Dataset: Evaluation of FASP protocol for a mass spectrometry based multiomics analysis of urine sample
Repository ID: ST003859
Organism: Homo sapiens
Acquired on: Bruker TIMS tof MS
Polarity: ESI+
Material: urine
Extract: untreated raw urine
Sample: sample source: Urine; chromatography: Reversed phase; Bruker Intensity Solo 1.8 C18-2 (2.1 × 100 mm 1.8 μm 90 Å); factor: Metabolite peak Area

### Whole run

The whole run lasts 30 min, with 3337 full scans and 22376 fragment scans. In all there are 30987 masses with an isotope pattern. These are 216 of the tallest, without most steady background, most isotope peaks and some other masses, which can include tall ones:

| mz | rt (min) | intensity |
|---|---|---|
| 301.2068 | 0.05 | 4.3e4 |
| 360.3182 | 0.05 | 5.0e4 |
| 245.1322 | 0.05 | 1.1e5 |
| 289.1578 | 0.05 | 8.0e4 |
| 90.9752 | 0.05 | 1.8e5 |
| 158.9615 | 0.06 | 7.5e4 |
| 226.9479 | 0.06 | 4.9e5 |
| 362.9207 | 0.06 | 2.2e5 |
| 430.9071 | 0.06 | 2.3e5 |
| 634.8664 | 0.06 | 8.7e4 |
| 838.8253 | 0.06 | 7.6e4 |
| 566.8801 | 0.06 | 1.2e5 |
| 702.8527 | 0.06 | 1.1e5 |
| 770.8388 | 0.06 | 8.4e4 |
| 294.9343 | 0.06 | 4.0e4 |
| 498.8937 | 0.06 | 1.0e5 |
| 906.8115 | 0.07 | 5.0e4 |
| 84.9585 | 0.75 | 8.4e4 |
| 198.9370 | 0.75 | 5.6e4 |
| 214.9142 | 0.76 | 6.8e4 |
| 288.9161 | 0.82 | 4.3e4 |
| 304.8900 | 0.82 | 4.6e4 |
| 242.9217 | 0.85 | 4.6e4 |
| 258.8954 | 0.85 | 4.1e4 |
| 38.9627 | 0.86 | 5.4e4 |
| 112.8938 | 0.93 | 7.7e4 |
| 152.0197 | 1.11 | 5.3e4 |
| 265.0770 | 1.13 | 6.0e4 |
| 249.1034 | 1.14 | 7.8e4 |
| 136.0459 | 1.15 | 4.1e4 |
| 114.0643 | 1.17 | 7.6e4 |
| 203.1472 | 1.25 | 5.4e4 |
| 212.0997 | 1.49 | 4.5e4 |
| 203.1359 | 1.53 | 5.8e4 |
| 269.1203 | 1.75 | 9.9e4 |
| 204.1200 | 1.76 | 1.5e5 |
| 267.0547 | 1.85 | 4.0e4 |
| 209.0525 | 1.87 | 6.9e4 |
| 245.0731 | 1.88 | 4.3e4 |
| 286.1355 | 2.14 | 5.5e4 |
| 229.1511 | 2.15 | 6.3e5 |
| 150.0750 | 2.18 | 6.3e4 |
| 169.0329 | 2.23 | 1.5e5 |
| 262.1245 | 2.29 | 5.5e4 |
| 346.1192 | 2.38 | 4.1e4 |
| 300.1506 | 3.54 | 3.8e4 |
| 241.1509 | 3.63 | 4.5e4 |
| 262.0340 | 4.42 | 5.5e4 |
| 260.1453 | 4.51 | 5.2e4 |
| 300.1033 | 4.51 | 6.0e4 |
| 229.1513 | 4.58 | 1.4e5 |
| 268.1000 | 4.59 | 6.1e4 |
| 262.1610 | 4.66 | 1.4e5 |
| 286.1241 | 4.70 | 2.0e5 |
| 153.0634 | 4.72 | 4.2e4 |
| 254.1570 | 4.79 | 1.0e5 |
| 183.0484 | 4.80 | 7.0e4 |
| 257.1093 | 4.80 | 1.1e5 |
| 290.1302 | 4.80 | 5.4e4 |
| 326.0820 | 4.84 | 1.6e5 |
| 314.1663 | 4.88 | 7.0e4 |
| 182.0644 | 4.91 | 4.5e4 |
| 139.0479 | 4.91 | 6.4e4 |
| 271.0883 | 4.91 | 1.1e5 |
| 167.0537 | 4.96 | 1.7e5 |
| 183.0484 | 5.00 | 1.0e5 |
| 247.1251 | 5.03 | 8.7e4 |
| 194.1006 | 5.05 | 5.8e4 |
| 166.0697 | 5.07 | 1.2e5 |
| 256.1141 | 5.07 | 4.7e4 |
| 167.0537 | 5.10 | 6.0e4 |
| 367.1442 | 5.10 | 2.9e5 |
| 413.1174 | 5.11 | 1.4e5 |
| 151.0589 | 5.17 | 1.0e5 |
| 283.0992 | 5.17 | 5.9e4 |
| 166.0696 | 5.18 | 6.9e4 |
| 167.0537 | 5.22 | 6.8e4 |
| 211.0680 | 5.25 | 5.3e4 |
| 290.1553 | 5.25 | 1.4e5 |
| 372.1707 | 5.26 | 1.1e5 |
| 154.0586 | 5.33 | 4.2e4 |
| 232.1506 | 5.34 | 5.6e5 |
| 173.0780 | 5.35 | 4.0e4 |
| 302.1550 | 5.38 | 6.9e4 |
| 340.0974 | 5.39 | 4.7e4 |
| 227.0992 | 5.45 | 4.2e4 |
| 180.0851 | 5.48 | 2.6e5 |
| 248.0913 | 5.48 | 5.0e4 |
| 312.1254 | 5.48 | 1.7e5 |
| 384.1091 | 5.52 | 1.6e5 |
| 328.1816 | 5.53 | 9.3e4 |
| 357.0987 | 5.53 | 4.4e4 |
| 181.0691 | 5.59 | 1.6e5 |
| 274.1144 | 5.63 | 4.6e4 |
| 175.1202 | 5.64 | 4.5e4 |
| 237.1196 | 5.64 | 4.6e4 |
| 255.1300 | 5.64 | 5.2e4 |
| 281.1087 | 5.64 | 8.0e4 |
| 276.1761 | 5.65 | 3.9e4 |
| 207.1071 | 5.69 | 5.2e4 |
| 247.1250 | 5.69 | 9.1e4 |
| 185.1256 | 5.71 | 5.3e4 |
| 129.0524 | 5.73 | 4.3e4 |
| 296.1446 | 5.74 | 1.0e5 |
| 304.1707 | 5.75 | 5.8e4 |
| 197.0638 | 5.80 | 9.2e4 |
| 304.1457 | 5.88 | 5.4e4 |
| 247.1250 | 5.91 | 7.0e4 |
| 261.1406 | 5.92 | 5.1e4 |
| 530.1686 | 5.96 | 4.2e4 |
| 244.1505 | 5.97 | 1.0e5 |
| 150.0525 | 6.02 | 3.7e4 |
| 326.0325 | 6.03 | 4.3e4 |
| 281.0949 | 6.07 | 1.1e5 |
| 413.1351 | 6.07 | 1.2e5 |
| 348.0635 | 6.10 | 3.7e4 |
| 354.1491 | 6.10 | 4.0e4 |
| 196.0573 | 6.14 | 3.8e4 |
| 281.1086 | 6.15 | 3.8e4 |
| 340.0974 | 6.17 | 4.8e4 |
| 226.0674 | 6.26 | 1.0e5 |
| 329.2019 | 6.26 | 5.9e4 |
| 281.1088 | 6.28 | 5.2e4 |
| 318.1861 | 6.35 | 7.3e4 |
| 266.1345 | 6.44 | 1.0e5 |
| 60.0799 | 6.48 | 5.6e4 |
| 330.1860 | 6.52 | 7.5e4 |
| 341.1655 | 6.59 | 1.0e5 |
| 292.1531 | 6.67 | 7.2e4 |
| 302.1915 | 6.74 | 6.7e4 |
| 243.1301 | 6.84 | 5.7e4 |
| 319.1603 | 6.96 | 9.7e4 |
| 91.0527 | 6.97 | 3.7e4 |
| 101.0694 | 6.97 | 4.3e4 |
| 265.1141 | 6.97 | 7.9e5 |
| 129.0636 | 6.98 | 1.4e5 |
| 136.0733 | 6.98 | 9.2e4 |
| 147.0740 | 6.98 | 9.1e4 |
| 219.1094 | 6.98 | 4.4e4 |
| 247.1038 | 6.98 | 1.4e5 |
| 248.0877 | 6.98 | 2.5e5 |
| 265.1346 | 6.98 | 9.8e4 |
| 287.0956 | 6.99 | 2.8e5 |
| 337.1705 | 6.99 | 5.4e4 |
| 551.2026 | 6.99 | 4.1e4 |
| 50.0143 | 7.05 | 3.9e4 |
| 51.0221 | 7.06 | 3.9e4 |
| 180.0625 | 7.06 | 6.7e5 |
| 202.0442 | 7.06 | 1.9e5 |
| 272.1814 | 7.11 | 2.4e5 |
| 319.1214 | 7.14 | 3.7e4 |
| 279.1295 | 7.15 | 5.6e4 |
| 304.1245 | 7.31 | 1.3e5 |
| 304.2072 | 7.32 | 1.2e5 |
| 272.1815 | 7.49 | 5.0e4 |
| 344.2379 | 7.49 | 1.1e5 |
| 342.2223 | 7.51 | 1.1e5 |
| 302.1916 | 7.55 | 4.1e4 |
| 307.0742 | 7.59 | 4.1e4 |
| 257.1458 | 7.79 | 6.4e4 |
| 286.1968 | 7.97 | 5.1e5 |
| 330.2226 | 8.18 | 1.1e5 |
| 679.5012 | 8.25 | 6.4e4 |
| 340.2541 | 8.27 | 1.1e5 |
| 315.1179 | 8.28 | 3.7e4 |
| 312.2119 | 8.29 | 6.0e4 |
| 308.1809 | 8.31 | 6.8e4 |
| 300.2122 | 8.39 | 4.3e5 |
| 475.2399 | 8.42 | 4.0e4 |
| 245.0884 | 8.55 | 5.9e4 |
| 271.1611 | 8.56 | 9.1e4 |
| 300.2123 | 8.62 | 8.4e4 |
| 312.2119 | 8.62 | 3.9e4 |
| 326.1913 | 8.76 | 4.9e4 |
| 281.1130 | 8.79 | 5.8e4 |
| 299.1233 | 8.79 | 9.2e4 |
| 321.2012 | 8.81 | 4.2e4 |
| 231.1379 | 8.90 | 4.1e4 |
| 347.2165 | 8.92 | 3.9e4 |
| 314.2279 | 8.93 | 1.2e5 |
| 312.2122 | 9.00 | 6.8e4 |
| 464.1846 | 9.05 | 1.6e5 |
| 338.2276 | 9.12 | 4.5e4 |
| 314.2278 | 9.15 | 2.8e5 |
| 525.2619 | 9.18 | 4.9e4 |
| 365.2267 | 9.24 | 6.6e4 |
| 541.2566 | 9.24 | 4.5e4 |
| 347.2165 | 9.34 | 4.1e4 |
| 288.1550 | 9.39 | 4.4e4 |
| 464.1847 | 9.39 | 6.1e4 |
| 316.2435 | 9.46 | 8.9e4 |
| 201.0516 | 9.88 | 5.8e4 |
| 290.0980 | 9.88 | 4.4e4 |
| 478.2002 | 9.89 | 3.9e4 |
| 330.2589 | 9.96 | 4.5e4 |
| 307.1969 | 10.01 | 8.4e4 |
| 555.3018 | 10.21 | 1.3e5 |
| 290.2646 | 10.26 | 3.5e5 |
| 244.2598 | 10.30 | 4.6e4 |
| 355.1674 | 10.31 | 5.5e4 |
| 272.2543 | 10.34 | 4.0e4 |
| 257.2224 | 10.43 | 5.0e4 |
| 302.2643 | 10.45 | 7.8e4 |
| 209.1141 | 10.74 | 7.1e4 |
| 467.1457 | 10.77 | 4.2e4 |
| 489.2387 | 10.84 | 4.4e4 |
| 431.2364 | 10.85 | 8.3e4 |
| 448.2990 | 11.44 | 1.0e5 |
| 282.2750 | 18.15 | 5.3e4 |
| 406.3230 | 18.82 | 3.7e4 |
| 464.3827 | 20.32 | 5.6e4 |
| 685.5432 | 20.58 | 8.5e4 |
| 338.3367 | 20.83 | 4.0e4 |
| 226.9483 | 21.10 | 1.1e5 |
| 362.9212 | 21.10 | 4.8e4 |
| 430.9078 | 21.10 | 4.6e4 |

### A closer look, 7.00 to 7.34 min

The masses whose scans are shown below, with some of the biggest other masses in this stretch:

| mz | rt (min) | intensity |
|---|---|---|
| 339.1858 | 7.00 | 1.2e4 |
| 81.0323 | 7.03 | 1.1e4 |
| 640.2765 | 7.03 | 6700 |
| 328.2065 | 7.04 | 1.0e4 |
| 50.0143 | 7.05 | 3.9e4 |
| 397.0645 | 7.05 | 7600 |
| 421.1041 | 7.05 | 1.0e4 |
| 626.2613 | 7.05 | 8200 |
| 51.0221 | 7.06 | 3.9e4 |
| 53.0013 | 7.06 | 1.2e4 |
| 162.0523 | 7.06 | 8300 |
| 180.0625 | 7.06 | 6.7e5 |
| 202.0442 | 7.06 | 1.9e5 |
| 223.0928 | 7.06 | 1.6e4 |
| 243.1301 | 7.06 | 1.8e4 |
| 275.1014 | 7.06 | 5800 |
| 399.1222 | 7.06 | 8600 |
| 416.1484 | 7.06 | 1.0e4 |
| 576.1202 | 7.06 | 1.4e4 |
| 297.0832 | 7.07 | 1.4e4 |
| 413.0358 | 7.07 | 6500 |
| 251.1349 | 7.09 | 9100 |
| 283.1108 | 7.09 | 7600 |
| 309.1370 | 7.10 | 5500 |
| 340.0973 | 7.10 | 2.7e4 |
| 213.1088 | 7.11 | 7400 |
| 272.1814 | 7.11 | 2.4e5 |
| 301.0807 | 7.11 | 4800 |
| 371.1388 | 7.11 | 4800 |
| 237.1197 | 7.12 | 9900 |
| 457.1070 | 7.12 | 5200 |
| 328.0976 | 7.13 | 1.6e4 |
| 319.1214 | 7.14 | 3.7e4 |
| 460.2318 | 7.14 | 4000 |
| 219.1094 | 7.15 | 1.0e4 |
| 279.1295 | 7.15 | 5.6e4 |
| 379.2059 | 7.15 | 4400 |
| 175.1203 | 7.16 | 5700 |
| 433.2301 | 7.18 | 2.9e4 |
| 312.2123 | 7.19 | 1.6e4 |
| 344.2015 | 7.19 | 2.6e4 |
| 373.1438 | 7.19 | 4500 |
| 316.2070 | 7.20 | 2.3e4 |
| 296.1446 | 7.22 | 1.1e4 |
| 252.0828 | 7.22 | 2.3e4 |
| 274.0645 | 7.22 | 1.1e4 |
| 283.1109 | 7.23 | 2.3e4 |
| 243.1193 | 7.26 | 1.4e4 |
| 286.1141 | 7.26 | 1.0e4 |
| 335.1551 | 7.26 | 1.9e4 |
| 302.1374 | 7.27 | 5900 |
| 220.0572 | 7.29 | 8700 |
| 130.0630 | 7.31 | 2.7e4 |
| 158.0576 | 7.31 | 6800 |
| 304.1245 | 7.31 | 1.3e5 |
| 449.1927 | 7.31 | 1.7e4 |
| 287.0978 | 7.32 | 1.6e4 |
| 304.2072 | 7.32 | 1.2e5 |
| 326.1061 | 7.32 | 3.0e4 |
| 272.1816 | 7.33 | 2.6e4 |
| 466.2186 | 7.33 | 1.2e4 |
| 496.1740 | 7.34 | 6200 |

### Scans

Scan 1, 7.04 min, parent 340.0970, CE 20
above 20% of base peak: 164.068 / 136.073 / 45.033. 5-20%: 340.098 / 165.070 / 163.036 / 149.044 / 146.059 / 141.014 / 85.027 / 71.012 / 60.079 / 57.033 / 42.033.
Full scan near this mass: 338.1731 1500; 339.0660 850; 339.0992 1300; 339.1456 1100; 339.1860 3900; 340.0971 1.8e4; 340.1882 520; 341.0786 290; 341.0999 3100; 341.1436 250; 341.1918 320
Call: C15H18NO8+; most likely C15H17NO8 as [M+H]+. No structure assigned. (p = 0.88). Class: Organooxygen compounds. A better scan would help confirm this.
Peaks:
  42.033: C2H4N+
  45.033: C2H5O+
  57.033: C3H5O+
  60.079: C3H10N+
  71.012: C3H3O2+
  85.027: C4H5O2+
  146.059: C9H8NO+
  149.044: C5H9O5+
  163.036: C9H7O3+
  340.098: C15H18NO8+ precursor

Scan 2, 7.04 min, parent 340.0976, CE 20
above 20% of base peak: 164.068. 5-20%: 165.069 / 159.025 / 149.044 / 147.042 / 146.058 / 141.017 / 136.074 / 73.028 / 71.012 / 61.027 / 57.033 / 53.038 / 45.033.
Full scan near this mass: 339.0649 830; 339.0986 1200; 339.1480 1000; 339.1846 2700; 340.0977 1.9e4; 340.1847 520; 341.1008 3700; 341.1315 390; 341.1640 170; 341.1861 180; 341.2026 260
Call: C15H18NO8+; most likely C15H17NO8 as [M+H]+. No structure assigned. A better scan would help confirm this. (p = 0.90).
Peaks:
  45.033: C2H5O+
  53.038: C4H5+
  57.033: C3H5O+
  61.027: C2H5O2+
  71.012: C3H3O2+
  73.028: C3H5O2+
  136.074: C8H10NO+
  141.017: C6H5O4+
  146.058: C9H8NO+
  147.042: C9H7O2+
  149.044: C5H9O5+

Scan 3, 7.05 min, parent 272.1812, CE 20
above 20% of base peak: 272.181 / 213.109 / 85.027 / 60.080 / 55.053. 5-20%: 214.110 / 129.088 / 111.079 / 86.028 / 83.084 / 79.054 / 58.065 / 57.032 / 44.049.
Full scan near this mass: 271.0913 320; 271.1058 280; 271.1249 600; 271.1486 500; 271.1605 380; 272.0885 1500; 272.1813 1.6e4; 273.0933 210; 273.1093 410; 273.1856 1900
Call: The ion is C14H26NO4+. (p = 1.00). Class: Fatty Acyls.
Peaks:
  44.049: C2H6N+
  55.053: C4H7+
  57.032: C3H5O+
  58.065: C3H8N+
  60.080: C3H10N+
  79.054: C6H7+
  83.084: C6H11+
  85.027: C4H5O2+
  111.079: C7H11O+
  213.109: C11H17O4+ (C3H9N lost)

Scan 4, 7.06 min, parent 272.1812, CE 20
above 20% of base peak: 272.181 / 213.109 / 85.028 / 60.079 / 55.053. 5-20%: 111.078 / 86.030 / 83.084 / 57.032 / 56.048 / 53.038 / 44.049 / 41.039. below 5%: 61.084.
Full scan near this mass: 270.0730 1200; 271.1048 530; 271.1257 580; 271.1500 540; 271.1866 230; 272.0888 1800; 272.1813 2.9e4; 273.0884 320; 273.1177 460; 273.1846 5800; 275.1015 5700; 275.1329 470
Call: The ion is C14H26NO4+. (p = 1.00). Class: Fatty Acyls.
Peaks:
  41.039: C3H5+
  44.049: C2H6N+
  53.038: C4H5+
  55.053: C4H7+
  56.048: C3H6N+
  57.032: C3H5O+
  60.079: C3H10N+
  83.084: C6H11+
  85.028: C4H5O2+
  111.078: C7H11O+
  213.109: C11H17O4+ (C3H9N lost)
  272.181: C14H26NO4+ precursor

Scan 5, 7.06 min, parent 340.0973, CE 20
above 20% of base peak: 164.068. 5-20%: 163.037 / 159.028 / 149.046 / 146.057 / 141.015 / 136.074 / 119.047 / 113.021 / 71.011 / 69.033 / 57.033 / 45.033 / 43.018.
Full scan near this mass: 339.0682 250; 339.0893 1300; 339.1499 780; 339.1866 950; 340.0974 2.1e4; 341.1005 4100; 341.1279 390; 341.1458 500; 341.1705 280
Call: C15H18NO8+; most likely C15H17NO8 as [M+H]+. No structure assigned. (p = 0.89). Class: Organooxygen compounds. A better scan would help confirm this.
Peaks:
  43.018: C2H3O+
  45.033: C2H5O+
  57.033: C3H5O+
  69.033: C4H5O+
  71.011: C3H3O2+
  113.021: C5H5O3+
  119.047: C8H7O+
  136.074: C8H10NO+
  149.046: C5H9O5+
  159.028: C6H7O5+
  163.037: C9H7O3+

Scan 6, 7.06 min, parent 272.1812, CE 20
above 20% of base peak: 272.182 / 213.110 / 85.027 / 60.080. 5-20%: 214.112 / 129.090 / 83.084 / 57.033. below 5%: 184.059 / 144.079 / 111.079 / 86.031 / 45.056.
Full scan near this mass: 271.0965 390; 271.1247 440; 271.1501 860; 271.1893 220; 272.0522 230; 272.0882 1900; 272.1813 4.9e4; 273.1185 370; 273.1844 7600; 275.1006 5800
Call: The ion is C14H26NO4+. (p = 1.00). Class: Fatty Acyls.
Peaks:
  57.033: C3H5O+
  60.080: C3H10N+
  83.084: C6H11+
  85.027: C4H5O2+
  129.090: C7H13O2+
  213.110: C11H17O4+ (C3H9N lost)
  272.182: C14H26NO4+ precursor

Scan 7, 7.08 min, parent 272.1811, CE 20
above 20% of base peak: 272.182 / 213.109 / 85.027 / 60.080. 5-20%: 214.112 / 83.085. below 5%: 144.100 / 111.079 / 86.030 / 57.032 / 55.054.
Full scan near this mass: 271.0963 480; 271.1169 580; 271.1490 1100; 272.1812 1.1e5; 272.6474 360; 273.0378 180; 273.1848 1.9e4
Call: The ion is C14H26NO4+. (p = 1.00).
Peaks:
  55.054: C4H7+
  57.032: C3H5O+
  60.080: C3H10N+
  83.085: C6H11+
  85.027: C4H5O2+
  213.109: C11H17O4+ (C3H9N lost)
  272.182: C14H26NO4+ precursor

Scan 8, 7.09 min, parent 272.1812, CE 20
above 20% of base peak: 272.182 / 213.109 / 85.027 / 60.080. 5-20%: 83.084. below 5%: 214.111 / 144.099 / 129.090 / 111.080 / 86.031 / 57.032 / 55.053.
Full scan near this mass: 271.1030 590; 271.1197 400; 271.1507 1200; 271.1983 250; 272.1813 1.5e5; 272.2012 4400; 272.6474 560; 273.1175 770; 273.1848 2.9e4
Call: The ion is C14H26NO4+. (p = 1.00). Class: Fatty Acyls.
Peaks:
  60.080: C3H10N+
  83.084: C6H11+
  85.027: C4H5O2+
  213.109: C11H17O4+ (C3H9N lost)
  272.182: C14H26NO4+ precursor

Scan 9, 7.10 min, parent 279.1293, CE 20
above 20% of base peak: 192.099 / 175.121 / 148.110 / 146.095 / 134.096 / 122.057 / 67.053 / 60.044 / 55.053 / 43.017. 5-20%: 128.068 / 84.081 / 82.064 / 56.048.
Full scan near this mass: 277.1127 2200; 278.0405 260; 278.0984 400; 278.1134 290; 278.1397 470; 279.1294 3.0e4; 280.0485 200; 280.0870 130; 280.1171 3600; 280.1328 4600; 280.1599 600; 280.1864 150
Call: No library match. Candidate ion formulas, none certain: C14H19N2O4+ 0.14. Low-mass fragments fit 84.081 C5H10N+, 60.044 C2H6NO+, 56.048 C3H6N+, 55.053 C4H7+, 43.017 C2H3O+.

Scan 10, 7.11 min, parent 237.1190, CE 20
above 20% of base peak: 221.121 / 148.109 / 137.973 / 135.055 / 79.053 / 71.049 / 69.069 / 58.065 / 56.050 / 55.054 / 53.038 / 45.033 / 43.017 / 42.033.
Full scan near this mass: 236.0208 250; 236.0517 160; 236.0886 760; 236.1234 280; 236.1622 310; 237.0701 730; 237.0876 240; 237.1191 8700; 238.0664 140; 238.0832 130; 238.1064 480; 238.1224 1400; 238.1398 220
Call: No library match. No formula scored well. Low-mass fragments fit 69.069 C5H9+, 58.065 C3H8N+, 56.050 C3H6N+, 55.054 C4H7+, 45.033 C2H5O+, 43.017 C2H3O+, 42.033 C2H4N+.

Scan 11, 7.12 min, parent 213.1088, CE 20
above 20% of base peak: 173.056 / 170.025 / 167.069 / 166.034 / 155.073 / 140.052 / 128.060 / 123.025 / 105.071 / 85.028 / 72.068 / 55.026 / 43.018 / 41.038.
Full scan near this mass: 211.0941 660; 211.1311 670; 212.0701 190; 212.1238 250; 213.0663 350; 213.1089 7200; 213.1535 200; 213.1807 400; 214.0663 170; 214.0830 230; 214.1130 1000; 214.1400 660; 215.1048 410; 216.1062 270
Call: Appears at about the same time as scan 3, whose fragments include this mass, so it may be a piece broken off in the ion source. From this scan alone: Ion formula probably C11H17O4+. A better scan would help confirm this.

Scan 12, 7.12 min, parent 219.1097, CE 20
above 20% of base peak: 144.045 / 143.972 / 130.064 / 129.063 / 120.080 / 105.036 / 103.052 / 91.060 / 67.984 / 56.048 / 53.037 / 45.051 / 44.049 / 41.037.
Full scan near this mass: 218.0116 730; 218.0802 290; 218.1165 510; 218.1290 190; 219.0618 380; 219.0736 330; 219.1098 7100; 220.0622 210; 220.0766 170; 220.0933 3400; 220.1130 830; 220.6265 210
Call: Ion formula probably C12H15N2O2+. Another ion of the same compound would help confirm this. (p = 0.50).
Peaks:
  41.037: C3H5+
  44.049: C2H6N+
  53.037: C4H5+
  56.048: C3H6N+
  103.052: C8H7+
  120.080: C8H10N+ (C4H5NO2 lost)
  130.064: C9H8N+ (C3H7NO2 lost)
  144.045: C9H6NO+ (C3H9NO lost)

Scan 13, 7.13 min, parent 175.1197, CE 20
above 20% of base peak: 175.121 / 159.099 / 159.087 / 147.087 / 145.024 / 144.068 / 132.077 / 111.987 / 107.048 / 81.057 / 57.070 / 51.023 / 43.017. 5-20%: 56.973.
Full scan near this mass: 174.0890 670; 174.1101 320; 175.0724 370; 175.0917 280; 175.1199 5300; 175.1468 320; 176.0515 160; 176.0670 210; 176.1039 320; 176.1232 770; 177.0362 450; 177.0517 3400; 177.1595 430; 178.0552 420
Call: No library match. No formula scored well. Losses from the precursor: C2H4 to 147.087. Low-mass fragments fit 57.070 C4H9+, 51.023 C4H3+.

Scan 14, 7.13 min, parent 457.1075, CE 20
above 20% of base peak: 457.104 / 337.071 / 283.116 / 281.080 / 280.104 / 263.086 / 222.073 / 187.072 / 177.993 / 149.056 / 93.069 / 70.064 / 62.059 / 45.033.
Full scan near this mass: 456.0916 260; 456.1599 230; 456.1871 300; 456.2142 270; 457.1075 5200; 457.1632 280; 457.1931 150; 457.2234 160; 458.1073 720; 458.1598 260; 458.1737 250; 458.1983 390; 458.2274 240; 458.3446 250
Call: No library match. Candidate ion formulas, none certain: C17H22N4O9P+ 0.14. Losses from the precursor: C6H8O6 to 281.080. Low-mass fragments fit 70.064 C4H8N+, 62.059 C2H8NO+, 45.033 C2H5O+.

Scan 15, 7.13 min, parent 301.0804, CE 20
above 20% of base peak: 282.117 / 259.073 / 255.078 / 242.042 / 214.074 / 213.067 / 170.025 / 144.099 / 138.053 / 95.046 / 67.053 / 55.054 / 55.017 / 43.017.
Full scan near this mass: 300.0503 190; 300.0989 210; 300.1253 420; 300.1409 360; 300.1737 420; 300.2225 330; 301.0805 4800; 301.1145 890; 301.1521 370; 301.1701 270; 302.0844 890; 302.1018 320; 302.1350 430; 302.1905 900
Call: Ion formula probably C12H17N2O5S+. A better scan would help confirm this. (p = 0.73).
Peaks:
  43.017: C2H3O+
  55.017: C3H3O+
  55.054: C4H7+
  67.053: C5H7+
  138.053: C7H8NO2+
  255.078: C11H15N2O3S+ (CH2O2 lost)
  259.073: C10H15N2O4S+ (C2H2O lost)

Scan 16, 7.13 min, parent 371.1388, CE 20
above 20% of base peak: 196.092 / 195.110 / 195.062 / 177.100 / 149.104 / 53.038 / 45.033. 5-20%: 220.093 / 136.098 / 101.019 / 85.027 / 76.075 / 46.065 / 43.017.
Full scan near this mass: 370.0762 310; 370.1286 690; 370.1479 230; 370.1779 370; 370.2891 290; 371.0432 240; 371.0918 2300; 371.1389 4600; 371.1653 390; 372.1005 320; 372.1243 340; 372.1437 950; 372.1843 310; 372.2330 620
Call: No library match. Candidate ion formulas, none certain: C14H24N2NaO8+ 0.11. Losses from the precursor: C6H8O6 to 195.110. Low-mass fragments fit 76.075 C3H10NO+, 46.065 C2H8N+, 45.033 C2H5O+, 43.017 C2H3O+.

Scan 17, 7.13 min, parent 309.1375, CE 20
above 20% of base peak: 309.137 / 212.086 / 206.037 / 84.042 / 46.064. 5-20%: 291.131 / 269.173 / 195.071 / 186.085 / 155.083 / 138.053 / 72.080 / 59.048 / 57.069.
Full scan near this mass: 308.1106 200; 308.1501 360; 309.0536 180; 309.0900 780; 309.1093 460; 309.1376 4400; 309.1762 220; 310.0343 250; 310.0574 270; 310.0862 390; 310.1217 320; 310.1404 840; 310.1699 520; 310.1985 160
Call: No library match. Candidate ion formulas, none certain: C10H21N4O7+ 0.38. Low-mass fragments fit 72.080 C4H10N+, 59.048 C3H7O+, 57.069 C4H9+, 46.064 C2H8N+.

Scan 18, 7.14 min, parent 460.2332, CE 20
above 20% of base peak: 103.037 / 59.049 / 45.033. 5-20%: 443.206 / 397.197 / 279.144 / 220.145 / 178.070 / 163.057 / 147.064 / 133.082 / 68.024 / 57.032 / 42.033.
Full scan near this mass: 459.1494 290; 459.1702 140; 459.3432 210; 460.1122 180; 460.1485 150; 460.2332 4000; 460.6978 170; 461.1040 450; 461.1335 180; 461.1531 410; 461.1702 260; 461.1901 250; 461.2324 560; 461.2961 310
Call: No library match. No formula scored well. Losses from the precursor: NH3 to 443.206. Low-mass fragments fit 103.037 C4H7O3+, 59.049 C3H7O+, 57.032 C3H5O+, 45.033 C2H5O+, 42.033 C2H4N+.

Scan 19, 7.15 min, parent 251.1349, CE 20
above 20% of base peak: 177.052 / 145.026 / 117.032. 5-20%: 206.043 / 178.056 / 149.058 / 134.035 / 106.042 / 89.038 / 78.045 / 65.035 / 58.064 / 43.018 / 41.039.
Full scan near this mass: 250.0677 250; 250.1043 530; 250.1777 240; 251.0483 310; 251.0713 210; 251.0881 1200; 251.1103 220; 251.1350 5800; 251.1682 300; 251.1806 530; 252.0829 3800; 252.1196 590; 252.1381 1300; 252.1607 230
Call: Tentatively COc1cc(C=CC(=O)NCCCN)ccc1O or a related isomer (C13H18N2O3, [M+H]+). (p = 0.51). Class: Cinnamic acids and derivatives.
Chance of each structure for C13H18N2O3 [M+H]+:
  COc1cc(C=CC(=O)NCCCN)ccc1O (42%)
  other (58%)
Peaks:
  41.039: C3H5+
  43.018: C2H3O+
  58.064: C3H8N+
  89.038: C7H5+
  117.032: C8H5O+
  149.058: C9H9O2+
  177.052: C10H9O3+ (C3H10N2 lost)

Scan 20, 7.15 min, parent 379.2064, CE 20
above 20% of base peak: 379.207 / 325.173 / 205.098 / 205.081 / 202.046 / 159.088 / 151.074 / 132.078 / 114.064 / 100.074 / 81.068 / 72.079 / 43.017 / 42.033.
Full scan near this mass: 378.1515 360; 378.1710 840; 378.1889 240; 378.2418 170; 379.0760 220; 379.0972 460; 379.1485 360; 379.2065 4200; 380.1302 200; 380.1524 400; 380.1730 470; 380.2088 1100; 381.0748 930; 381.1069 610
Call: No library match. No formula scored well. Losses from the precursor: 3 H2O to 325.173. Low-mass fragments fit 72.079 C4H10N+, 43.017 C2H3O+, 42.033 C2H4N+.

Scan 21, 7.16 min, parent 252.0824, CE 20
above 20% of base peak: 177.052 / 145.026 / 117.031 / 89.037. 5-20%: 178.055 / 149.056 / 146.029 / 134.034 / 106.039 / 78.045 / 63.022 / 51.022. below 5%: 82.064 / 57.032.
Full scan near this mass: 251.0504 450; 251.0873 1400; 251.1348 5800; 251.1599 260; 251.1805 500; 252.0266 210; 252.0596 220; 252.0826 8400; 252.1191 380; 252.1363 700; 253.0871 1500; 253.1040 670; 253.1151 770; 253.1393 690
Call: The ion is C12H14NO5+. (p = 0.99).
Peaks:
  51.022: C4H3+
  57.032: C3H5O+
  63.022: C5H3+
  82.064: C5H8N+
  89.037: C7H5+
  117.031: C8H5O+
  145.026: C9H5O2+
  177.052: C10H9O3+ (C2H5NO2 lost)

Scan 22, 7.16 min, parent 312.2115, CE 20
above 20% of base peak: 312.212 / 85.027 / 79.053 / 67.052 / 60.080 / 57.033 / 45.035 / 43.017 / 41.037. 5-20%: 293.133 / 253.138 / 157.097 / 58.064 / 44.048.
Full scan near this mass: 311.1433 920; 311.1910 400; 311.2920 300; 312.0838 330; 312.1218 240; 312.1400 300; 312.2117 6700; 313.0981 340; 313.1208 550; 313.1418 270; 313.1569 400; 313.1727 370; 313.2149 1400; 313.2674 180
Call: The ion is C17H30NO4+. (p = 0.96). Class: Fatty Acyls. A better scan would help confirm this.
Peaks:
  41.037: C3H5+
  43.017: C2H3O+
  44.048: C2H6N+
  57.033: C3H5O+
  58.064: C3H8N+
  60.080: C3H10N+
  79.053: C6H7+
  85.027: C4H5O2+
  312.212: C17H30NO4+ precursor

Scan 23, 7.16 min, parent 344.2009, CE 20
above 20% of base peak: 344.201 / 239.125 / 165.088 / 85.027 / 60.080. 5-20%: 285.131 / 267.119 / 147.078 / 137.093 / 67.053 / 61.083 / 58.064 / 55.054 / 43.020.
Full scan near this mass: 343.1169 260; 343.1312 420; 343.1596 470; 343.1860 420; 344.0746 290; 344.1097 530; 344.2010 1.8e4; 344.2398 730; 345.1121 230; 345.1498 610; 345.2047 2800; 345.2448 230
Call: C17H30NO6+; most likely C17H29NO6 as [M+H]+. No structure assigned. (p = 0.85). Class: Fatty Acyls. A better scan would help confirm this.
Peaks:
  55.054: C4H7+
  58.064: C3H8N+
  60.080: C3H10N+
  67.053: C5H7+
  85.027: C4H5O2+
  147.078: C10H11O+
  165.088: C10H13O2+
  239.125: C13H19O4+
  267.119: C14H19O5+
  285.131: C14H21O6+ (C3H9N lost)
  344.201: C17H30NO6+ precursor

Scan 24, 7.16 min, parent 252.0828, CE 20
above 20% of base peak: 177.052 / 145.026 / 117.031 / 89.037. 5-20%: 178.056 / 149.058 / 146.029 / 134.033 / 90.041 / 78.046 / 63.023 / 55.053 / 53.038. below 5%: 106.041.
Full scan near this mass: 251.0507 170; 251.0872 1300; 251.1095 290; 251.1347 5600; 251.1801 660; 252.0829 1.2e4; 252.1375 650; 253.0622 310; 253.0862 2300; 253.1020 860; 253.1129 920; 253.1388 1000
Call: The ion is C12H14NO5+. (p = 0.99).
Peaks:
  53.038: C4H5+
  55.053: C4H7+
  63.023: C5H3+
  89.037: C7H5+
  117.031: C8H5O+
  145.026: C9H5O2+
  149.058: C9H9O2+
  177.052: C10H9O3+ (C2H5NO2 lost)

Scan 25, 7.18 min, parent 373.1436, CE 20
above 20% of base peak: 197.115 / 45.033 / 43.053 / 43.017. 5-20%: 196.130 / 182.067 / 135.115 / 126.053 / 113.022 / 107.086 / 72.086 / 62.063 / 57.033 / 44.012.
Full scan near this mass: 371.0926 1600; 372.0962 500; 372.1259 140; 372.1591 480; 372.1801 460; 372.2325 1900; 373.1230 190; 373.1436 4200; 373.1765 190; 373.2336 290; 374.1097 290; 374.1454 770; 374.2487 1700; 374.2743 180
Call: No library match. Candidate ion formulas, none certain: C12H25N2O11+ 0.24. Losses from the precursor: C6H8O6 to 197.115. Low-mass fragments fit 107.086 C8H11+, 57.033 C3H5O+, 45.033 C2H5O+, 43.053 C3H7+, 43.017 C2H3O+.

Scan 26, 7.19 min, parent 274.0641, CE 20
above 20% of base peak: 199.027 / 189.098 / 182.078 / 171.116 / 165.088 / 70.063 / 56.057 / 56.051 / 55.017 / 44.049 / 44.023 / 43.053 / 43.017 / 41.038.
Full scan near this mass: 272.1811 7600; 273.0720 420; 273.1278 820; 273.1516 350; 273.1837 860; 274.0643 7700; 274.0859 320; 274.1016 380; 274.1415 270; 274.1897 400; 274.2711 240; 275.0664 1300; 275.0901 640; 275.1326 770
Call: C12H13NNaO5+; most likely C12H13NO5 as [M+Na]+. No structure assigned. Another ion of the same compound would help confirm this. (p = 0.82).
Peaks:
  41.038: C3H5+
  43.017: C2H3O+
  43.053: C3H7+
  44.049: C2H6N+
  55.017: C3H3O+
  56.051: C3H6N+
  70.063: C4H8N+
  165.088: C10H13O2+

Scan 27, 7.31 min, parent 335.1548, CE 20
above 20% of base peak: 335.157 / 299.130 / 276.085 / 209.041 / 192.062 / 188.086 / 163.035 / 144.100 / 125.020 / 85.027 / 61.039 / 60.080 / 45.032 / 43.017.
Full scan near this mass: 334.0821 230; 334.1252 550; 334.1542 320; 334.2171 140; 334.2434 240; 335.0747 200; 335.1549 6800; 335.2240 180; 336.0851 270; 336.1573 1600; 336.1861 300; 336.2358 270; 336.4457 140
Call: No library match. No formula scored well. Low-mass fragments fit 60.080 C3H10N+, 45.032 C2H5O+, 43.017 C2H3O+.

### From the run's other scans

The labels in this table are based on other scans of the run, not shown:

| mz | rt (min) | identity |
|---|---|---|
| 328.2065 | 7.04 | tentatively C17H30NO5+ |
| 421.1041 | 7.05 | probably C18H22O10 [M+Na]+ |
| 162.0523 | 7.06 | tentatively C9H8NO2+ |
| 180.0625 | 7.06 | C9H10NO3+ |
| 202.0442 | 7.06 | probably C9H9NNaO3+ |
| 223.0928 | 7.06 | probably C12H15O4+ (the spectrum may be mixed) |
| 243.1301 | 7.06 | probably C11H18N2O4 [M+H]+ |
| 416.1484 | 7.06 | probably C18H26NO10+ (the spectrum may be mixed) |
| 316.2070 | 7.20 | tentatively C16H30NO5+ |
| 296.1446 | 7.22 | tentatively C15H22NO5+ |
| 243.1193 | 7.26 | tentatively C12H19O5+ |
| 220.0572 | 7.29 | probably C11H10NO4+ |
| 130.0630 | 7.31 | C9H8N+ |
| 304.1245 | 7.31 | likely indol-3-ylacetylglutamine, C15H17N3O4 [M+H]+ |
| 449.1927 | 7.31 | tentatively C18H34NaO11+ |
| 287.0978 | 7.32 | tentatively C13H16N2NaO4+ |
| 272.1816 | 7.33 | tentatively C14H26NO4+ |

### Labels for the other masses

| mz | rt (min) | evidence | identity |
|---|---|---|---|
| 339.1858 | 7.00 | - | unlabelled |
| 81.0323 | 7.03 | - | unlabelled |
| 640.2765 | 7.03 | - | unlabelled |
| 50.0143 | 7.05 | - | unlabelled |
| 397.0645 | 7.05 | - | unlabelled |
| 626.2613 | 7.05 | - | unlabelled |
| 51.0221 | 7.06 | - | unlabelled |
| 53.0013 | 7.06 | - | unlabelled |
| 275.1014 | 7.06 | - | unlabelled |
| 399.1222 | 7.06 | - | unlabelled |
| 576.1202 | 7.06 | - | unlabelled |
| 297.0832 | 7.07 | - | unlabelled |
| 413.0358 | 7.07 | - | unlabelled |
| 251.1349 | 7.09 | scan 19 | tentatively COc1cc(C=CC(=O)NCCCN)ccc1O or an isomer, C13H18N2O3 [M+H]+ |
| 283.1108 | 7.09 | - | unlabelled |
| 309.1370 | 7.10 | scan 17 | unlabelled |
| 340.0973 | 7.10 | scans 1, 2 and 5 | probably C15H17NO8 [M+H]+ |
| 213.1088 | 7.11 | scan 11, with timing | C11H17O4+, probably an in-source fragment of the molecule that gives 272.1814 (C14H26NO4+) |
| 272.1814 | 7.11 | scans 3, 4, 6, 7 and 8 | C14H26NO4+ |
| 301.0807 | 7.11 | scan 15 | tentatively C12H17N2O5S+ |
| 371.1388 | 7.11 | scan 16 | unlabelled |
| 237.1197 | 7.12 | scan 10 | unlabelled |
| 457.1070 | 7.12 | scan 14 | unlabelled |
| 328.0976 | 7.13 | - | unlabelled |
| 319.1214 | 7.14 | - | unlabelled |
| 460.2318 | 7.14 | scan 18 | unlabelled |
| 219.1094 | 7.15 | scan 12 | tentatively C12H15N2O2+ |
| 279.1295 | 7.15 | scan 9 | unlabelled |
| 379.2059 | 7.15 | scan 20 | unlabelled |
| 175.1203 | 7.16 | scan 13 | unlabelled |
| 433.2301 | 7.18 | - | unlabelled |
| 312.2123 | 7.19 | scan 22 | probably C17H30NO4+ |
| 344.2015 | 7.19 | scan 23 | probably C17H29NO6 [M+H]+ |
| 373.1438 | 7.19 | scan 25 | unlabelled |
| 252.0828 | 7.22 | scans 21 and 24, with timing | probably [M+H]+ of the molecule that gives 274.0645 (C12H13NO5) |
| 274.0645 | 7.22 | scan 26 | probably C12H13NO5 [M+Na]+ |
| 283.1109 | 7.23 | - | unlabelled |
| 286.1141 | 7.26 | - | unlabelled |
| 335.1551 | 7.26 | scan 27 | unlabelled |
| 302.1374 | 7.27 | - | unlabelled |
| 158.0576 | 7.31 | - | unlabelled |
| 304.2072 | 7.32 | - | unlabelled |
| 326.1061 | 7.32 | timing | probably [M+Na]+ of the molecule that gives 304.1245 (likely indol-3-ylacetylglutamine) |
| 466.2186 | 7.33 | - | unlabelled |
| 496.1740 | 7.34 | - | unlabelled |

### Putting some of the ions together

- At 7.22 min, 2 masses probably come from one molecule, C12H13NO5: 274.0645 [M+Na]+ and 252.0828 [M+H]+.
- At 7.31 min, 2 masses probably come from one molecule, likely indol-3-ylacetylglutamine (C15H17N3O4): 304.1245 [M+H]+ and 326.1061 [M+Na]+.